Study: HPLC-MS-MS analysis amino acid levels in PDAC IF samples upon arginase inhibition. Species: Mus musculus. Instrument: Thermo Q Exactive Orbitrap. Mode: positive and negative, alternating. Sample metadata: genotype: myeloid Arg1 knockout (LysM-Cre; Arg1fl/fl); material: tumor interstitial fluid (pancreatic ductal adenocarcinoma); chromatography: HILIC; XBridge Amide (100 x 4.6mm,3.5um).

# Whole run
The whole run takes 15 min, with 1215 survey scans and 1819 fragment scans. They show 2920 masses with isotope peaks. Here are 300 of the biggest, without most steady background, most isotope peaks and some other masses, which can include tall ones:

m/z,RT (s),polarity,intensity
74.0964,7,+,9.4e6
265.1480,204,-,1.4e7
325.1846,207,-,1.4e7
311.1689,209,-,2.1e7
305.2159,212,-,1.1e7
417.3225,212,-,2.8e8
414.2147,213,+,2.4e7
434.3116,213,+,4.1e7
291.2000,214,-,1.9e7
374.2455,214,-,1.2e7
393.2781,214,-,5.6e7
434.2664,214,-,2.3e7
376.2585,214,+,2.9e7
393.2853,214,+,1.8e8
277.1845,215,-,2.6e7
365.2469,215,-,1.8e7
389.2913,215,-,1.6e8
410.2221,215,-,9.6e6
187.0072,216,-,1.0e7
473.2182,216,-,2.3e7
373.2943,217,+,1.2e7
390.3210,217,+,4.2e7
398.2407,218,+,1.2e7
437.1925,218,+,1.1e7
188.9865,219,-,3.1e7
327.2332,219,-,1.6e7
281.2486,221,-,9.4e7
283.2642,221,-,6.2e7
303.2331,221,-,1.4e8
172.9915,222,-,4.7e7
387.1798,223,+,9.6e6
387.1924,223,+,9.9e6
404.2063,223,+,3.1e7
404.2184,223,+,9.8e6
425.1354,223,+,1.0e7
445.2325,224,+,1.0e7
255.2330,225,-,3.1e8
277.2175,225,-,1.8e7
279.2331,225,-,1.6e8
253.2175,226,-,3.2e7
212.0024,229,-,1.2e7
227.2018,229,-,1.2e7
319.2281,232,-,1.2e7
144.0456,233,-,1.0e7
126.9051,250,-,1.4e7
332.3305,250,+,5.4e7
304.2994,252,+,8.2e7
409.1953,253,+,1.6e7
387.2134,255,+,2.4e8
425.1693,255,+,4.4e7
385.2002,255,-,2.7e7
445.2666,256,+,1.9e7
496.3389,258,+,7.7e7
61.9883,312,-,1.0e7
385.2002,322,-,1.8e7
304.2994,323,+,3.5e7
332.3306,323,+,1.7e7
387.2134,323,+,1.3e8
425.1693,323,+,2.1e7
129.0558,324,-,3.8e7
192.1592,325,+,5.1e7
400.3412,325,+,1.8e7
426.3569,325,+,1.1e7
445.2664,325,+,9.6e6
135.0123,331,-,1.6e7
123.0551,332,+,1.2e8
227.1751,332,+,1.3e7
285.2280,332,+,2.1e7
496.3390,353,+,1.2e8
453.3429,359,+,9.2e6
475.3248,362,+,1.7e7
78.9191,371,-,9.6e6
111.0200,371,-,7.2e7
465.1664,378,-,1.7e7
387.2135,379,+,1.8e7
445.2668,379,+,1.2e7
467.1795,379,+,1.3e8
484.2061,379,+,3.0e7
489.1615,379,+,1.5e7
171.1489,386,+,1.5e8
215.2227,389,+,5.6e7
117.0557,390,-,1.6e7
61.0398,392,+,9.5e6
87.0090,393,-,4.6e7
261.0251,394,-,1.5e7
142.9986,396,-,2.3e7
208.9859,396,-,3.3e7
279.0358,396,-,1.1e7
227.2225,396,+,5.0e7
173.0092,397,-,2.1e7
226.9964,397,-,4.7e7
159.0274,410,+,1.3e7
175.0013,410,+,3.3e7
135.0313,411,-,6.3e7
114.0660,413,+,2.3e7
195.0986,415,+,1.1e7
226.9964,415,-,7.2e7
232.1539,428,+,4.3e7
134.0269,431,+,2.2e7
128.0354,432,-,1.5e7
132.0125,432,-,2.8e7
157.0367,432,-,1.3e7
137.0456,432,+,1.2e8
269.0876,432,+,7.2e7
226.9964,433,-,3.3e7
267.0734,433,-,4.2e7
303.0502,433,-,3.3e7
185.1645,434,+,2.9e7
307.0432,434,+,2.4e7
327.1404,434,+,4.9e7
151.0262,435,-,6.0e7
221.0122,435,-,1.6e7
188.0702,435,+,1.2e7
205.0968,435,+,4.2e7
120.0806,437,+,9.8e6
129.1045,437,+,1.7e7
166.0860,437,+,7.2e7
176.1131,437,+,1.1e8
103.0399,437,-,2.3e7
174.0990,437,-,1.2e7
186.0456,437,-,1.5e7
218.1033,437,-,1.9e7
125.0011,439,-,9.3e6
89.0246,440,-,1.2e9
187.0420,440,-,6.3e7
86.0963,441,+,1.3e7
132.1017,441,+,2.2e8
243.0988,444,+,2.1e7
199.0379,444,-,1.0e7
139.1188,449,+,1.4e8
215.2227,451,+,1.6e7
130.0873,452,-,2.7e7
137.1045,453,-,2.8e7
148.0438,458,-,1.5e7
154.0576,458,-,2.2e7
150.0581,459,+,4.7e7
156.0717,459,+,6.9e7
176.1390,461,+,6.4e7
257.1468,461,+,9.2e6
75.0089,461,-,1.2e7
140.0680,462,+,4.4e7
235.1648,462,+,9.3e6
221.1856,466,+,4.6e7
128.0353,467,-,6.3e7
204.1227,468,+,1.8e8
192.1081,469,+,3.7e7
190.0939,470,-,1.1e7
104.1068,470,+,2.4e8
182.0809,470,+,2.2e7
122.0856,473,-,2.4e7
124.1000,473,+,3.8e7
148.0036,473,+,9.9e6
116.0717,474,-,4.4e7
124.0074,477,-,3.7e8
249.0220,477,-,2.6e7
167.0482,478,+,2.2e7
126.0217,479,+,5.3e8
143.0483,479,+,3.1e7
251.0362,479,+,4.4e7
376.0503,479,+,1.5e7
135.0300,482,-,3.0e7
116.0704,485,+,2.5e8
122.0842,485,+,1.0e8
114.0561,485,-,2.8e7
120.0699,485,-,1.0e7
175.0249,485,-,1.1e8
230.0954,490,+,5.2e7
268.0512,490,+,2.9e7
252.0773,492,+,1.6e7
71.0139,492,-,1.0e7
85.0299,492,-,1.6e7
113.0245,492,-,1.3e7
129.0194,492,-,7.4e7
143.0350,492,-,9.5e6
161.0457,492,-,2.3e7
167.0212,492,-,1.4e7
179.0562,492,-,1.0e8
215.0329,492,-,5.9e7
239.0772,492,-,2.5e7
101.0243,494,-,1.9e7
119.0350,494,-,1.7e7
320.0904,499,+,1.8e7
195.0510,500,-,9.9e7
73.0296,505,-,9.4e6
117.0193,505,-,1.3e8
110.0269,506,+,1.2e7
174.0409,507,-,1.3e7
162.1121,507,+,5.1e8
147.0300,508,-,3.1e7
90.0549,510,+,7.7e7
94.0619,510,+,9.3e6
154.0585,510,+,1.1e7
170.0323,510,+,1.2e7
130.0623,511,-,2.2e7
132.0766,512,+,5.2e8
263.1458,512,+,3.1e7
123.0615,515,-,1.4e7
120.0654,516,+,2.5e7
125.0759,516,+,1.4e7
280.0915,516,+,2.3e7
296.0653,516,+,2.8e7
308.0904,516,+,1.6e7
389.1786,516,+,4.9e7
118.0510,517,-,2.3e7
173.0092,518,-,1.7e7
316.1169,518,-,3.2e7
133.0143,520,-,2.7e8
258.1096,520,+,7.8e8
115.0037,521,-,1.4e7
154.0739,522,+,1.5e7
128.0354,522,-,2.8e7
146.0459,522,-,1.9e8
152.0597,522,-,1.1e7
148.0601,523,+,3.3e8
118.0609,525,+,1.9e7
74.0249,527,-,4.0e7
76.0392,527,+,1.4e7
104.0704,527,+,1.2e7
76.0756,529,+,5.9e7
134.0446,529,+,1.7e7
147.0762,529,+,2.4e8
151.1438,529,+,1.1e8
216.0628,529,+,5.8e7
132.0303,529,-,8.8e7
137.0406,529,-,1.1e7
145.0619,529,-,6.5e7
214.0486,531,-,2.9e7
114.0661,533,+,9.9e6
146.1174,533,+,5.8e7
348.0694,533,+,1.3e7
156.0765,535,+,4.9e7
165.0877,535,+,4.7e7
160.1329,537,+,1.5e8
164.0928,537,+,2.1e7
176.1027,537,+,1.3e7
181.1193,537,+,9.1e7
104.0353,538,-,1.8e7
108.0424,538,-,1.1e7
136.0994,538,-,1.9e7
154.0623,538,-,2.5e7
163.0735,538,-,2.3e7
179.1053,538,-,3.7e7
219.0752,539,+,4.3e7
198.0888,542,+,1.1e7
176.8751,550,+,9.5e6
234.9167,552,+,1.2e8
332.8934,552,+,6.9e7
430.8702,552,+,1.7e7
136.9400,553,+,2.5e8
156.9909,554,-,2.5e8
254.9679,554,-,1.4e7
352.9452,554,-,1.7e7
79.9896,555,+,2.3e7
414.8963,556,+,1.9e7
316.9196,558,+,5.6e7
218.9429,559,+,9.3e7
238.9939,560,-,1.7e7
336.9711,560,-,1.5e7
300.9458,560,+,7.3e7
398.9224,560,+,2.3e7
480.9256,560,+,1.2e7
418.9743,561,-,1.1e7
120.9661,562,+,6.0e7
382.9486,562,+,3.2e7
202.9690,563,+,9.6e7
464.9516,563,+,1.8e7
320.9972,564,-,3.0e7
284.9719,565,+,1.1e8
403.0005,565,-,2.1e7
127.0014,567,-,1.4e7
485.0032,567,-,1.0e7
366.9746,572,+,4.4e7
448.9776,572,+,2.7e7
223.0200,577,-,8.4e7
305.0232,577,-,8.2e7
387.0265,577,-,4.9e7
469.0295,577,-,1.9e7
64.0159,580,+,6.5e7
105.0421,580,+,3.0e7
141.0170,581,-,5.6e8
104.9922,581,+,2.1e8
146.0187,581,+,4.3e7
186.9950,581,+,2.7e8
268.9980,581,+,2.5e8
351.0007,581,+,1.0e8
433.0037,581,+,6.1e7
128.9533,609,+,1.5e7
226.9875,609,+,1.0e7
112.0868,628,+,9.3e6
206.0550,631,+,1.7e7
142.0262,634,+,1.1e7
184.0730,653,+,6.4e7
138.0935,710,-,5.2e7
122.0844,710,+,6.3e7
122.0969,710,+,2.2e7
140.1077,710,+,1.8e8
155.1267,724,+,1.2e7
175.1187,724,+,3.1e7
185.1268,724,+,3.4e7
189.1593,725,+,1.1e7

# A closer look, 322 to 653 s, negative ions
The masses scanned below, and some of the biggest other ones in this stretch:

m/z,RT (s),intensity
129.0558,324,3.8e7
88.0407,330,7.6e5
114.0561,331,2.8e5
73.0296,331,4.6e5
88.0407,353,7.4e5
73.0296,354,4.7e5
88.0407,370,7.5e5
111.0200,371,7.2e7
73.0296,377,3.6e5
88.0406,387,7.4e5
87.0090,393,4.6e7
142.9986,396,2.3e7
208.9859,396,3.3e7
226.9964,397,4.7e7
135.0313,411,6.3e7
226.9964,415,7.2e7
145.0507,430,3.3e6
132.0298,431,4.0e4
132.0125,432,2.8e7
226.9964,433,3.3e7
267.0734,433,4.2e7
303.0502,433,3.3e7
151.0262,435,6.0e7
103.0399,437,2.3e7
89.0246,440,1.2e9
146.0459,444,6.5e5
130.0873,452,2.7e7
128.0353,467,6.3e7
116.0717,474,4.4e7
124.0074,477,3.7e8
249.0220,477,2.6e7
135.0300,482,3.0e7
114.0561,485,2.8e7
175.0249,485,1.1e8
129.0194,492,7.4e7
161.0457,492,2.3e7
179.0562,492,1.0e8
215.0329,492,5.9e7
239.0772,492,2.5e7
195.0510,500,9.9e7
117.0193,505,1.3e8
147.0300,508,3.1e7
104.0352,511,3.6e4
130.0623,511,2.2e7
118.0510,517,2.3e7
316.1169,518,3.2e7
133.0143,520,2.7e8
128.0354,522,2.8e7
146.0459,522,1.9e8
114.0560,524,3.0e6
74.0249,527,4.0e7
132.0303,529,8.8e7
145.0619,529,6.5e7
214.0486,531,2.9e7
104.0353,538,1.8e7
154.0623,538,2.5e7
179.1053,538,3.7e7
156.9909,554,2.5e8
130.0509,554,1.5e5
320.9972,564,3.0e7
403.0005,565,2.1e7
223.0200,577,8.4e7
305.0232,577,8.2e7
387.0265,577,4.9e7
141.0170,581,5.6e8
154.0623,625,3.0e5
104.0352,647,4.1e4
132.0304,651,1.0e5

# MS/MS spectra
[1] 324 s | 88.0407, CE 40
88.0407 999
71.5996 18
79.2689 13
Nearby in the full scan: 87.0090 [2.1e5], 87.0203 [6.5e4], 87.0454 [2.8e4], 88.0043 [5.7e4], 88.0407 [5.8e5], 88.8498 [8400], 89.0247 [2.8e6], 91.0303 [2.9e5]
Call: Ion formula probably C3H6NO2-. Possibly formed in the source.

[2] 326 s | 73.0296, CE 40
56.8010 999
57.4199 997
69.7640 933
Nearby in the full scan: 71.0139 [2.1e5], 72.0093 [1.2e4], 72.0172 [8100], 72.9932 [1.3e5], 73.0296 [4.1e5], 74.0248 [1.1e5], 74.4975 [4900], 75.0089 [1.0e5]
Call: The ion is C3H5O2-. Possibly formed in the source. Some main peaks are unassigned, so the spectrum may be mixed.

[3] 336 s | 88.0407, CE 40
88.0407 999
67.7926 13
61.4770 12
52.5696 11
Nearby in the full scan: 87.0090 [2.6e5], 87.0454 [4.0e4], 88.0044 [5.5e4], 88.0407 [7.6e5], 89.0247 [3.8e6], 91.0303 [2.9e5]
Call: Ion formula probably C3H6NO2-. Possibly formed in the source.

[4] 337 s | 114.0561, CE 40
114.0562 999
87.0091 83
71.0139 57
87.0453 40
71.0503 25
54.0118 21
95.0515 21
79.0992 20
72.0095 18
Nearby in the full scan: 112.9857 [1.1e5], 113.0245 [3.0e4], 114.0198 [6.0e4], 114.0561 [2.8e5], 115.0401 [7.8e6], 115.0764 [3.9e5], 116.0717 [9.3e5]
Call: Ion C5H8NO2-, likely [M-H]- of C5H9NO2; structure open.
Peak formulas, by exact mass:
m/z 114.0562 C5H8NO2- precursor
m/z 87.0453 C4H7O2- loss of HCN
m/z 72.0095 C2H2NO2- loss of C3H6
m/z 71.0503 C4H7O- loss of HNCO
m/z 71.0139 C3H3O2- loss of C2H5N
Possible structures for C5H9NO2 [M-H]- (probability):
4-methylazetidine-2-carboxylic acid, CC1CC(C(=O)O)N1 12%
Proline, O=C(O)C1CCCN1 7%
2-oxopentanamide, CCCC(=O)C(N)=O 3%
1-hydroxyiminopentan-2-one, CCCC(=O)C=NO 3%
1-hydroxyimino-3-methylbutan-2-one, CC(C)C(=O)C=NO 3%
none of these 72%

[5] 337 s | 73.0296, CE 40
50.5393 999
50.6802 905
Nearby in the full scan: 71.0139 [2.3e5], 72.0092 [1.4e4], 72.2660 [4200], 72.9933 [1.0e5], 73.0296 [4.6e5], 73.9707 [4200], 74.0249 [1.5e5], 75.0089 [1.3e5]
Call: The ion is C3H5O2-. Possibly formed in the source. Some main peaks are unassigned, so the spectrum may be mixed.

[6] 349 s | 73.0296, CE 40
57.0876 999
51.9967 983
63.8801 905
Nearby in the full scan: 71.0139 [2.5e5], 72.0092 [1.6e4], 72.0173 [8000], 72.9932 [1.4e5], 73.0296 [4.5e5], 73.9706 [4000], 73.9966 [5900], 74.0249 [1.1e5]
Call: Ion formula probably C3H5O2-. Possibly formed in the source.

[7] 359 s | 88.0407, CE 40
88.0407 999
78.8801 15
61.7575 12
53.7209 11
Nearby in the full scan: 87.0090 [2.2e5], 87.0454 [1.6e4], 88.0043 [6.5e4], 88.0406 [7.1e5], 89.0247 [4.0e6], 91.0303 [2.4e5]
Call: Ion formula probably C3H6NO2-. Possibly formed in the source.

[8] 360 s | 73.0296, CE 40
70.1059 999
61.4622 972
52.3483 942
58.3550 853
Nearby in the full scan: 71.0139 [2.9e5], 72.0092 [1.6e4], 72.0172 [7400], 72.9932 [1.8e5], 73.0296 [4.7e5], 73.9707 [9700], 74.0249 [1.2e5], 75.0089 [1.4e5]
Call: Ion formula probably C3H5O2-. Possibly formed in the source. Some main peaks are unassigned, so the spectrum may be mixed.

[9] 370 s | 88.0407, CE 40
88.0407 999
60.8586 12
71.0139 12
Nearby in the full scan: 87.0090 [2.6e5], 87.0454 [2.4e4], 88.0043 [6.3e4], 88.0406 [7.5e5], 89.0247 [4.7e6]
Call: Ion formula probably C3H6NO2-. A better scan would help confirm this.

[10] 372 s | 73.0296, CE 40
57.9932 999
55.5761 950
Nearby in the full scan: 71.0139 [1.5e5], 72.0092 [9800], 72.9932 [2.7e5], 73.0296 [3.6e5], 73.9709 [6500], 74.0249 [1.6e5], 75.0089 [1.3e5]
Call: The ion is C3H5O2-. Possibly formed in the source. Some main peaks are unassigned, so the spectrum may be mixed.

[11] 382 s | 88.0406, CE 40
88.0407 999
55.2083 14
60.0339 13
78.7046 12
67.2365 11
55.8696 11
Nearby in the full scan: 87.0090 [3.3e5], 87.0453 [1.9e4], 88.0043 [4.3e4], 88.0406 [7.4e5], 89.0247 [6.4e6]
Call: Ion formula probably C3H6NO2-. A better scan would help confirm this.

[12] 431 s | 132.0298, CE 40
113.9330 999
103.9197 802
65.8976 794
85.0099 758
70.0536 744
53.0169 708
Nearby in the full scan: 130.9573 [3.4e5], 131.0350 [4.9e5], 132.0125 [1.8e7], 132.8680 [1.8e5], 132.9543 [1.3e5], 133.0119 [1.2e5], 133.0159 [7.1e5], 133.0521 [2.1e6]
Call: Ion formula probably C4H6NO4-. The spectrum may be mixed.

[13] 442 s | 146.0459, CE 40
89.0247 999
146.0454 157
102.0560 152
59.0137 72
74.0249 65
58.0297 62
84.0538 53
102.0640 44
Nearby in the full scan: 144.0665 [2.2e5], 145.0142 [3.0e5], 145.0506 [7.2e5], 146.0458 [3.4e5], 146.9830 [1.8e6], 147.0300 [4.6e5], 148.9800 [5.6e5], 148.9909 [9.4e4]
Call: The ion is C5H8NO4-.
Peak formulas, by exact mass:
m/z 146.0454 C5H8NO4- precursor
m/z 102.0560 C4H8NO2- loss of CO2
m/z 89.0247 C3H5O3- loss of C2H3NO
m/z 74.0249 C2H4NO2- loss of C3H4O2
m/z 59.0137 C2H3O2- loss of C3H5NO2
m/z 58.0297 C2H4NO- loss of C3H4O3

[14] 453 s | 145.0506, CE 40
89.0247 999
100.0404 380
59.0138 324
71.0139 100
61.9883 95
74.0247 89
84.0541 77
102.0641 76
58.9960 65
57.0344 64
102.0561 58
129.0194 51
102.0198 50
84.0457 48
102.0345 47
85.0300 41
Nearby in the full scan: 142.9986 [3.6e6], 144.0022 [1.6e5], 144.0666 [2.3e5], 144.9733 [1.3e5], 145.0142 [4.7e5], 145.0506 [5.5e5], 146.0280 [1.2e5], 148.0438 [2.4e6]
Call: The ion is C6H9O4-.
Peak formulas, by exact mass:
m/z 129.0194 C5H5O4- loss of CH4
m/z 89.0247 C3H5O3- loss of C3H4O
m/z 85.0300 C4H5O2- loss of C2H4O2
m/z 71.0139 C3H3O2- loss of C3H6O2
m/z 59.0138 C2H3O2- loss of C4H6O2
m/z 57.0344 C3H5O- loss of C3H4O3

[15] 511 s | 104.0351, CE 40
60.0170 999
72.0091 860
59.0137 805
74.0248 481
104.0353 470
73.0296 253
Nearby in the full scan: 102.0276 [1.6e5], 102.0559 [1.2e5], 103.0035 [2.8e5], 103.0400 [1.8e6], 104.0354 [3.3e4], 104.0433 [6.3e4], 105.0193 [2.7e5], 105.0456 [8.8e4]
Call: The ion is C3H6NO3-. The spectrum may be mixed.
Peak formulas, by exact mass:
m/z 104.0353 C3H6NO3- precursor
m/z 74.0248 C2H4NO2- loss of CH2O
m/z 72.0091 C2H2NO2- loss of CH4O
m/z 59.0137 C2H3O2- loss of CH3NO

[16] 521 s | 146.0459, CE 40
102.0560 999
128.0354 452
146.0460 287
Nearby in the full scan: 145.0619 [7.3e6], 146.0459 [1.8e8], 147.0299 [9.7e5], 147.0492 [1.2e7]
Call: The ion is C5H8NO4-. Likely class: Carboxylic acids and derivatives.
Peak formulas, by exact mass:
m/z 146.0460 C5H8NO4- precursor
m/z 128.0354 C5H6NO3- loss of H2O
m/z 102.0560 C4H8NO2- loss of CO2

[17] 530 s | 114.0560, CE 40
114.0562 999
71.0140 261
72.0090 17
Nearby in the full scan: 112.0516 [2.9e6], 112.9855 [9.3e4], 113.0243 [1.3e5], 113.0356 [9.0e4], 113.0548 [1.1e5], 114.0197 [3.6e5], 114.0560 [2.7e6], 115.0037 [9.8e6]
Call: Ion C5H8NO2-, likely [M-H]- of C5H9NO2; structure open.
Peak formulas, by exact mass:
m/z 114.0562 C5H8NO2- precursor
m/z 72.0090 C2H2NO2- loss of C3H6
m/z 71.0140 C3H3O2- loss of C2H5N
Possible structures for C5H9NO2 [M-H]- (probability):
3-aminocyclobutane-1-carboxylic acid, NC1CC(C(=O)O)C1 10%
4-methylazetidine-2-carboxylic acid, CC1CC(C(=O)O)N1 5%
1-methylazetidine-2-carboxylic acid, CN1CCC1C(=O)O 4%
2-aminocyclobutane-1-carboxylic acid, NC1CCC1C(=O)O 4%
none of these 77%

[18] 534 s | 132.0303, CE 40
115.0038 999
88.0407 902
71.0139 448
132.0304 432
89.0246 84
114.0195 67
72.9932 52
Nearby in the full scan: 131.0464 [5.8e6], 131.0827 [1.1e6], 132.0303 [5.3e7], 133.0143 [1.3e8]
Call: Aspartic acid, NC(CC(=O)O)C(=O)O; C4H7NO4, [M-H]-. No standard was run.
Peak formulas, by exact mass:
m/z 132.0304 C4H6NO4- precursor
m/z 115.0038 C4H3O4- loss of NH3
m/z 114.0195 C4H4NO3- loss of H2O
m/z 89.0246 C3H5O3- loss of HNCO
m/z 88.0407 C3H6NO2- loss of CO2
m/z 72.9932 C2HO3- loss of C2H5NO
m/z 71.0139 C3H3O2- loss of CH3NO2
Possible structures for C4H7NO4 [M-H]- (probability):
Aspartic acid, NC(CC(=O)O)C(=O)O 95%
none of these 5%

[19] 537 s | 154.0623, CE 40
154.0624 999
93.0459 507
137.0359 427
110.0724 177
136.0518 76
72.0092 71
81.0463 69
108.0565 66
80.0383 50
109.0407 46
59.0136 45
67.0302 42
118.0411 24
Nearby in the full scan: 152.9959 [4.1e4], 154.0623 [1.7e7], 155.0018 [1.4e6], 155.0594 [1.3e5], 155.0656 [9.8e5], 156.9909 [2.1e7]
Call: Neutral formula C6H9N3O2 ([M-H]-); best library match histidine, SMILES NC(Cc1cnc[nH]1)C(=O)O.
Peak formulas, by exact mass:
m/z 154.0624 C6H8N3O2- precursor
m/z 137.0359 C6H5N2O2- loss of NH3
m/z 136.0518 C6H6N3O- loss of H2O
m/z 118.0411 C6H4N3- loss of 2 H2O
m/z 110.0724 C5H8N3- loss of CO2
m/z 109.0407 C5H5N2O- loss of CH3NO
m/z 108.0565 C5H6N3- loss of CH2O2
m/z 93.0459 C5H5N2- loss of CH3NO2
m/z 81.0463 C4H5N2- from *Cc1cnc[nH]1
m/z 72.0092 C2H2NO2- loss of C4H6N2
m/z 67.0302 C3H3N2- loss of C3H5NO2

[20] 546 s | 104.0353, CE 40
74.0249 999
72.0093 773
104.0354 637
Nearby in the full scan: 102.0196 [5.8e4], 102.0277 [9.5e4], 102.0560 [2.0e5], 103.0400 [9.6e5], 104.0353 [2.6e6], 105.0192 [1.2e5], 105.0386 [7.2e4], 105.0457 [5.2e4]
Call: Ion C3H6NO3-, likely [M-H]- of C3H7NO3; structure open.
Peak formulas, by exact mass:
m/z 104.0354 C3H6NO3- precursor
m/z 74.0249 C2H4NO2- loss of CH2O
m/z 72.0093 C2H2NO2- loss of CH4O
Possible structures for C3H7NO3 [M-H]- (probability):
SERINE, NC(CO)C(=O)O 22%
2,3-dihydroxypropanamide, NC(=O)C(O)CO 7%
none of these 71%

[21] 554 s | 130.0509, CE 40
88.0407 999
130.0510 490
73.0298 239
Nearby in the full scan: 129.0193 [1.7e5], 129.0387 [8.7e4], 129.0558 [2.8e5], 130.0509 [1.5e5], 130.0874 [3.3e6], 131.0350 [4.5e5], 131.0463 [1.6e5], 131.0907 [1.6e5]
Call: The ion is C5H8NO3-. A better scan would help confirm this. The spectrum may be mixed.
Peak formulas, by exact mass:
m/z 130.0510 C5H8NO3- precursor
m/z 88.0407 C3H6NO2- loss of C2H2O
m/z 73.0298 C3H5O2- loss of C2H3NO

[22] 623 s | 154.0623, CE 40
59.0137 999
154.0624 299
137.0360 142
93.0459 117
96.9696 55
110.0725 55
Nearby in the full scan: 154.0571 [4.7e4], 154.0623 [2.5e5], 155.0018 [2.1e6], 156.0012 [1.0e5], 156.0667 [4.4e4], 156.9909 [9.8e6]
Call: The ion is C6H8N3O2-. Likely class: Carboxylic acids and derivatives.
Peak formulas, by exact mass:
m/z 154.0624 C6H8N3O2- precursor
m/z 137.0360 C6H5N2O2- loss of NH3
m/z 110.0725 C5H8N3- loss of CO2
m/z 93.0459 C5H5N2- loss of CH3NO2
m/z 59.0137 C2H3O2- loss of C4H5N3

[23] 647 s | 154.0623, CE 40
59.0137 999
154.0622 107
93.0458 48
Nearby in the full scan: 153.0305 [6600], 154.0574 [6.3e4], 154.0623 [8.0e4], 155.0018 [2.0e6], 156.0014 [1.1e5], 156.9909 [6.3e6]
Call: The ion is C6H8N3O2-.
Peak formulas, by exact mass:
m/z 154.0622 C6H8N3O2- precursor
m/z 93.0458 C5H5N2- loss of CH3NO2
m/z 59.0137 C2H3O2- loss of C4H5N3

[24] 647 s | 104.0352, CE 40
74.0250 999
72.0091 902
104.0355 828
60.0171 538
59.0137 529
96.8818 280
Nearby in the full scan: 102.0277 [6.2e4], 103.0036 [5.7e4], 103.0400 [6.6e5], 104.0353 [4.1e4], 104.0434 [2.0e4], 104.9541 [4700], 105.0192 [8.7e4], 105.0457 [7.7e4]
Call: Ion C3H6NO3-, likely [M-H]- of C3H7NO3; structure open.
Peak formulas, by exact mass:
m/z 104.0355 C3H6NO3- precursor
m/z 74.0250 C2H4NO2- loss of CH2O
m/z 72.0091 C2H2NO2- loss of CH4O
m/z 59.0137 C2H3O2- loss of CH3NO
Possible structures for C3H7NO3 [M-H]- (probability):
SERINE, NC(CO)C(=O)O 37%
none of these 63%

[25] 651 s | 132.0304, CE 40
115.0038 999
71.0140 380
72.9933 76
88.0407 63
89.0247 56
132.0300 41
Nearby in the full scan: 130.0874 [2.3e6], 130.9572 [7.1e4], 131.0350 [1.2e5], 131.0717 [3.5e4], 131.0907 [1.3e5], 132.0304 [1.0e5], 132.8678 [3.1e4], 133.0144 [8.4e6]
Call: Aspartic acid, NC(CC(=O)O)C(=O)O; C4H7NO4, [M-H]-. No standard was run. Likely class: Carboxylic acids and derivatives.
Peak formulas, by exact mass:
m/z 132.0300 C4H6NO4- precursor
m/z 115.0038 C4H3O4- loss of NH3
m/z 89.0247 C3H5O3- loss of HNCO
m/z 88.0407 C3H6NO2- loss of CO2
m/z 72.9933 C2HO3- loss of C2H5NO
m/z 71.0140 C3H3O2- loss of CH3NO2
Possible structures for C4H7NO4 [M-H]- (probability):
Aspartic acid, NC(CC(=O)O)C(=O)O 95%
none of these 5%

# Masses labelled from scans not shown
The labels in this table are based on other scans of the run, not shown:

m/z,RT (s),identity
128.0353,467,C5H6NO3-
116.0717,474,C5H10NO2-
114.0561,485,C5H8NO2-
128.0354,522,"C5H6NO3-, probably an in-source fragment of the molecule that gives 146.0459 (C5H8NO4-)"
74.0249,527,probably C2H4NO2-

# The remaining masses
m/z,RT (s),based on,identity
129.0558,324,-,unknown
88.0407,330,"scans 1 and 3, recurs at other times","tentatively C3H6NO2- (perhaps background, or a peak's tail)"
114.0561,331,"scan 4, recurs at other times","probably C5H9NO2 [M-H]- (perhaps background, or a peak's tail)"
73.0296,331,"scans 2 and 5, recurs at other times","probably C3H5O2- (the spectrum may be mixed) (perhaps background, or a peak's tail)"
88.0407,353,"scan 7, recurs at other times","tentatively C3H6NO2- (perhaps background, or a peak's tail)"
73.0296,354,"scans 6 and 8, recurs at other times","tentatively C3H5O2- (perhaps background, or a peak's tail)"
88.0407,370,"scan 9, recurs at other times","tentatively C3H6NO2- (perhaps background, or a peak's tail)"
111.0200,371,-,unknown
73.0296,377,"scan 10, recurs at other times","probably C3H5O2- (the spectrum may be mixed) (perhaps background, or a peak's tail)"
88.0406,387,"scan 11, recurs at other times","tentatively C3H6NO2- (perhaps background, or a peak's tail)"
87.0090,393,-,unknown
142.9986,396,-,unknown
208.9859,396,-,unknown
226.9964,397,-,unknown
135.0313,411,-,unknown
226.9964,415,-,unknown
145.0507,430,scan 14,C6H9O4-
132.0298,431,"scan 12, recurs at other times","tentatively C4H6NO4- (the spectrum may be mixed) (perhaps background, or a peak's tail)"
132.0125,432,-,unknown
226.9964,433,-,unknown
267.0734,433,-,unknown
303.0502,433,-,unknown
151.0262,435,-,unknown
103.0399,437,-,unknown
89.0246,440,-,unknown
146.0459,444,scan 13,C5H8NO4-
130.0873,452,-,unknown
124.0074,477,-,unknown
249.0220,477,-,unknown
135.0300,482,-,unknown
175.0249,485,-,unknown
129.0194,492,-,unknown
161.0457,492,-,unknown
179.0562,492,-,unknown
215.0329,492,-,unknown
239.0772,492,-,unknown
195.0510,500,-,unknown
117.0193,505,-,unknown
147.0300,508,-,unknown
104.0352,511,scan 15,C3H6NO3- (the spectrum may be mixed)
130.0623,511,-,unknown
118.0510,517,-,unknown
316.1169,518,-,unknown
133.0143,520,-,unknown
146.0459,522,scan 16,C5H8NO4-
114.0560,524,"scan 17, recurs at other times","probably C5H9NO2 [M-H]- (perhaps background, or a peak's tail)"
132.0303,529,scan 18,"Aspartic acid, C4H7NO4 [M-H]-"
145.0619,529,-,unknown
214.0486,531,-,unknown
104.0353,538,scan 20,probably C3H7NO3 [M-H]-
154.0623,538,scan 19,"putatively histidine, C6H9N3O2 [M-H]-"
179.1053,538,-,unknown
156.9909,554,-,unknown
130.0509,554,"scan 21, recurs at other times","probably C5H8NO3- (the spectrum may be mixed) (perhaps background, or a peak's tail)"
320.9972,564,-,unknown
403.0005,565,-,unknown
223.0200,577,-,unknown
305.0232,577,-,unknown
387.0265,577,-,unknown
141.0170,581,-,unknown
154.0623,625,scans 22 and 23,C6H8N3O2-
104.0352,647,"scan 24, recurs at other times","probably C3H7NO3 [M-H]- (perhaps background, or a peak's tail)"
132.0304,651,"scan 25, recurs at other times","Aspartic acid, C4H7NO4 [M-H]- (perhaps background, or a peak's tail)"